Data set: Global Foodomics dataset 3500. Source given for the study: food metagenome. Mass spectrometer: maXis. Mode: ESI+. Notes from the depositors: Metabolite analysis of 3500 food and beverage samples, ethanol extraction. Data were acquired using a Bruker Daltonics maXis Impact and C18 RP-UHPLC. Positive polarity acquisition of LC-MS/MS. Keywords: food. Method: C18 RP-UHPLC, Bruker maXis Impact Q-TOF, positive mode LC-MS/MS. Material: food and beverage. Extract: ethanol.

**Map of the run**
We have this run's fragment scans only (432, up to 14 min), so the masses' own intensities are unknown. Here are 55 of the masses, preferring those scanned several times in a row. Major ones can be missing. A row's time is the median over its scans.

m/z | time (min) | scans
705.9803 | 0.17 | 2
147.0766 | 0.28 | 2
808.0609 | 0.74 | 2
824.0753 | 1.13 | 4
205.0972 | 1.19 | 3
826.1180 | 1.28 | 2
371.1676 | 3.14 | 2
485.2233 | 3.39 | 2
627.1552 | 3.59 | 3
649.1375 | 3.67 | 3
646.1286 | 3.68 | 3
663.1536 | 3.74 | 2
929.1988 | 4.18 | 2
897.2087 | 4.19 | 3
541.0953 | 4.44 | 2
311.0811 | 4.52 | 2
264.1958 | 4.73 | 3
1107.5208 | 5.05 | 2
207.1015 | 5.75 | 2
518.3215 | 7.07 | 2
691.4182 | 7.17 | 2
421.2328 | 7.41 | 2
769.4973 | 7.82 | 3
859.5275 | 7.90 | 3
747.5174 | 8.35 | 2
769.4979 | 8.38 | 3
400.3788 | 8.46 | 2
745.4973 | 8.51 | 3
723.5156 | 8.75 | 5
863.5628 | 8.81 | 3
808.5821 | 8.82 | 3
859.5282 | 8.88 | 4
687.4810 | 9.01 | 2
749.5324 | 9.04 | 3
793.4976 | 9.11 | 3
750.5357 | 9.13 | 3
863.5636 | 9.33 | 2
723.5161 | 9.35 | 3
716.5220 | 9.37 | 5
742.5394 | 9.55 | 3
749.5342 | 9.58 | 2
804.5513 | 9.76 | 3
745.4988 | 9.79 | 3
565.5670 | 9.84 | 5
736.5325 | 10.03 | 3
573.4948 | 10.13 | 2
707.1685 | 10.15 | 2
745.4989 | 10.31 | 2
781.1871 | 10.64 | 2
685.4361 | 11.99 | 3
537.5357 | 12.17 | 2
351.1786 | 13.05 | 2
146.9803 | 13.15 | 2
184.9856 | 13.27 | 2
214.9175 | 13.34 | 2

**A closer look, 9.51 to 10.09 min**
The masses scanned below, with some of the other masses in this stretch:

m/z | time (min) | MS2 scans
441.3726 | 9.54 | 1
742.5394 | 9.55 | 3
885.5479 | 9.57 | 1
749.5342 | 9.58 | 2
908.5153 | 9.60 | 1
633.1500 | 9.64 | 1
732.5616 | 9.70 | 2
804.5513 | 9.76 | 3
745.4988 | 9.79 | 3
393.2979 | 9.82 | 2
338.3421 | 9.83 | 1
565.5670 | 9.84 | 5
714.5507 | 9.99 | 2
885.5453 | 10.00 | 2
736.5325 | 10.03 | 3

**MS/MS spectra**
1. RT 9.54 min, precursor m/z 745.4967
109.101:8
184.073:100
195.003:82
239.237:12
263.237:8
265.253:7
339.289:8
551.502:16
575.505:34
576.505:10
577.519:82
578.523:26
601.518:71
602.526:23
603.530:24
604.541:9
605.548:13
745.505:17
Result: By mass alone: 109.101 C8H13+.

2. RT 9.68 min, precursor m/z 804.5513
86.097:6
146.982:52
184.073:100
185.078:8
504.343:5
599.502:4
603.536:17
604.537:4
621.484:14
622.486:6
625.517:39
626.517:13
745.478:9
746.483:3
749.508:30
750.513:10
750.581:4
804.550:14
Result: Probably PC 38:7, C46H78NO8P, as [M+H]+. This scan alone may not settle the call. Confidence 0.86.
Peak assignments: 804.550 = precursor; 745.478 = C43H70O8P+; 621.484 = C34H70O7P+; 603.536 = C39H71O4+; 184.073 = C5H15NO4P+; 86.097 = C5H12N+

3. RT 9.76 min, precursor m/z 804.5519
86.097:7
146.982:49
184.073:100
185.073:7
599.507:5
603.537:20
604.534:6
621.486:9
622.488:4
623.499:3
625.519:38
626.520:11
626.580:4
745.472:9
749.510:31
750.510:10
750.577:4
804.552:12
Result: Probably PC 38:7, C46H78NO8P, as [M+H]+. This scan alone may not settle the call. Confidence 0.82.
Peak assignments: 804.552 = precursor; 749.510 = C43H74O8P+; 625.519 = C41H69O4+; 184.073 = C5H15NO4P+; 86.097 = C5H12N+

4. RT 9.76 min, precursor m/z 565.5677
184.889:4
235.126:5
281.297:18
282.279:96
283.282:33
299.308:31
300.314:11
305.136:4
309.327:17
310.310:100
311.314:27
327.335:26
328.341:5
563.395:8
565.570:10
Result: [M+H]+ of C36H72N2O2; a weak lead is N-[2-(hexadecanoylamino)ethyl]octadecanamide, CCCCCCCCCCCCCCCCCC(=O)NCCNC(=O)CCCCCCCCCCCCCCC or something close to it. Confidence 0.52. Likely class: Fatty Acyls.
Peak assignments: 565.570 = precursor; 310.310 = C20H40NO+; 309.327 = C20H41N2+; 282.279 = C18H36NO+
Structure candidates for C36H72N2O2 [M+H]+, most likely first: 0.43 N-[2-(hexadecanoylamino)ethyl]octadecanamide, CCCCCCCCCCCCCCCCCC(=O)NCCNC(=O)CCCCCCCCCCCCCCC; 0.57 none of these

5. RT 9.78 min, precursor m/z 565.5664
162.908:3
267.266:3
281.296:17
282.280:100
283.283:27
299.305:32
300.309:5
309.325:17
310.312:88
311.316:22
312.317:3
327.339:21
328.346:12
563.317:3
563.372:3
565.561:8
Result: [M+H]+ of C36H72N2O2; a weak lead is N-[2-(hexadecanoylamino)ethyl]octadecanamide, CCCCCCCCCCCCCCCCCC(=O)NCCNC(=O)CCCCCCCCCCCCCCC or something close to it. Confidence 0.52.
Peak assignments: 565.561 = precursor; 310.312 = C20H40NO+; 309.325 = C20H41N2+; 299.305 = C18H39N2O+; 282.280 = C18H36NO+; 281.296 = C18H37N2+
Structure candidates for C36H72N2O2 [M+H]+, most likely first: 0.43 N-[2-(hexadecanoylamino)ethyl]octadecanamide, CCCCCCCCCCCCCCCCCC(=O)NCCNC(=O)CCCCCCCCCCCCCCC; 0.57 none of these

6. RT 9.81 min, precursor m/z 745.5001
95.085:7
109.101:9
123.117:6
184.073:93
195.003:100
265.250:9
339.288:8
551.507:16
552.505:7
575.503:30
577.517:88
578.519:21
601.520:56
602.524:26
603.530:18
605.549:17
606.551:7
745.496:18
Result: By mass alone: 123.117 C9H15+, 109.101 C8H13+, 95.085 C7H11+.

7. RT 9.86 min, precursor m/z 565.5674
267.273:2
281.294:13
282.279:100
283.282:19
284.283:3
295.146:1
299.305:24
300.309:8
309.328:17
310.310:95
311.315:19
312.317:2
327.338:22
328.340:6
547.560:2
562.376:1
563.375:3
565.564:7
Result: Ion formula probably C36H73N2O2+. This spectrum alone may not be enough to confirm it. Confidence 0.83.
Peak assignments: 565.564 = precursor; 327.338 = C20H43N2O+; 310.310 = C20H40NO+; 299.305 = C18H39N2O+; 282.279 = C18H36NO+
Structure candidates for C36H72N2O2 [M+H]+, most likely first: 0.11 N-[2-(hexadecanoylamino)ethyl]octadecanamide, CCCCCCCCCCCCCCCCCC(=O)NCCNC(=O)CCCCCCCCCCCCCCC; 0.05 CCCCCCCCCCCCCCCC(=O)NCCN(CC)C(=O)CCCCCCCCCCCCCCC (in silico); 0.84 none of these

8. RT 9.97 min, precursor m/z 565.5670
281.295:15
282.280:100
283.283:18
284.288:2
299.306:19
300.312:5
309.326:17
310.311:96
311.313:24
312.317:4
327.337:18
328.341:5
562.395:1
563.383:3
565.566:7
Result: [M+H]+ of C36H72N2O2; a weak lead is N-[2-(hexadecanoylamino)ethyl]octadecanamide, CCCCCCCCCCCCCCCCCC(=O)NCCNC(=O)CCCCCCCCCCCCCCC or something close to it. Confidence 0.52.
Peak assignments: 565.566 = precursor; 327.337 = C20H43N2O+; 310.311 = C20H40NO+; 309.326 = C20H41N2+; 299.306 = C18H39N2O+; 282.280 = C18H36NO+; 281.295 = C18H37N2+
Structure candidates for C36H72N2O2 [M+H]+, most likely first: 0.43 N-[2-(hexadecanoylamino)ethyl]octadecanamide, CCCCCCCCCCCCCCCCCC(=O)NCCNC(=O)CCCCCCCCCCCCCCC; 0.57 none of these

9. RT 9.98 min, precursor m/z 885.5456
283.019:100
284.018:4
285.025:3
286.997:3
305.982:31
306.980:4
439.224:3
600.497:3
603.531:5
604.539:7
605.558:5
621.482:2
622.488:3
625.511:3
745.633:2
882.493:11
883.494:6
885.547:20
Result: Likely formula C45H83O13P ([M+Na]+, ion C45H83NaO13P+). Confidence 0.94.
Peak assignments: 885.547 = precursor; 603.531 = C37H72NaO4+; 283.019 = C6H13NaO9P+

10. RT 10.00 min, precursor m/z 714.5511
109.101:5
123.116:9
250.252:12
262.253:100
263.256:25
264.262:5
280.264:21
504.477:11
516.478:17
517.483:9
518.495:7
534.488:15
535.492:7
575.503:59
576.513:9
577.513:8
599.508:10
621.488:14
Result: A weak lead: HexCer 34:2;O3, C40H75NO9, [M+H]+. Confidence 0.53.
Peak assignments: 575.503 = C37H67O4+; 534.488 = C34H64NO3+; 518.495 = C34H64NO2+; 517.483 = C31H65O5+; 516.478 = C34H62NO2+; 504.477 = C33H62NO2+; 280.264 = C18H34NO+; 262.253 = C18H32N+; 250.252 = C17H32N+; 123.116 = C9H15+; 109.101 = C8H13+

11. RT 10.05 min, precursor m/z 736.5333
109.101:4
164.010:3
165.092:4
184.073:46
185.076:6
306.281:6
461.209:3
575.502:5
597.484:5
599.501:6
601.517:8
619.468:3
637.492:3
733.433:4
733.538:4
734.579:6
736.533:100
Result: Comes out with scan 10, and together they fit one molecule, C40H75NO9, as [M+H]+ there and [M+Na]+ here. From this scan alone: By mass alone: 165.092 C10H13O2+, 109.101 C8H13+.

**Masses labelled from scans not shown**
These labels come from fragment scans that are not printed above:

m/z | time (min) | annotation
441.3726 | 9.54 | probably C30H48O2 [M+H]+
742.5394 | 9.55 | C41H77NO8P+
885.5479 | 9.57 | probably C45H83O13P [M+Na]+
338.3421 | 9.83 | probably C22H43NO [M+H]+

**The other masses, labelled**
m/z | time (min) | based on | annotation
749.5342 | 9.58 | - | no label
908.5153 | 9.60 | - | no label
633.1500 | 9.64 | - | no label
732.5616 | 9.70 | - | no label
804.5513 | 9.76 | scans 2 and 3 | likely PC 38:7, C46H78NO8P [M+H]+
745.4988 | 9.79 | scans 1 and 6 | no label
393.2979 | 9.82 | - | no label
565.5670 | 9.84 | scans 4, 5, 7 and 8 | tentatively N-[2-(hexadecanoylamino)ethyl]octadecanamide or an isomer, C36H72N2O2 [M+H]+, usually a lab contaminant
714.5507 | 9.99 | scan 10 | tentatively HexCer 34:2;O3, C40H75NO9 [M+H]+
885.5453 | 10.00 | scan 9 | probably C45H83O13P [M+Na]+
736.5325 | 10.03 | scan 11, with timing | probably [M+Na]+ of the molecule that gives 714.5507 (tentatively HexCer 34:2;O3)

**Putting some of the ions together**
- At 9.99 min, 2 masses probably come from one molecule, tentatively HexCer 34:2;O3 (C40H75NO9): 714.5507 [M+H]+ and 736.5325 [M+Na]+.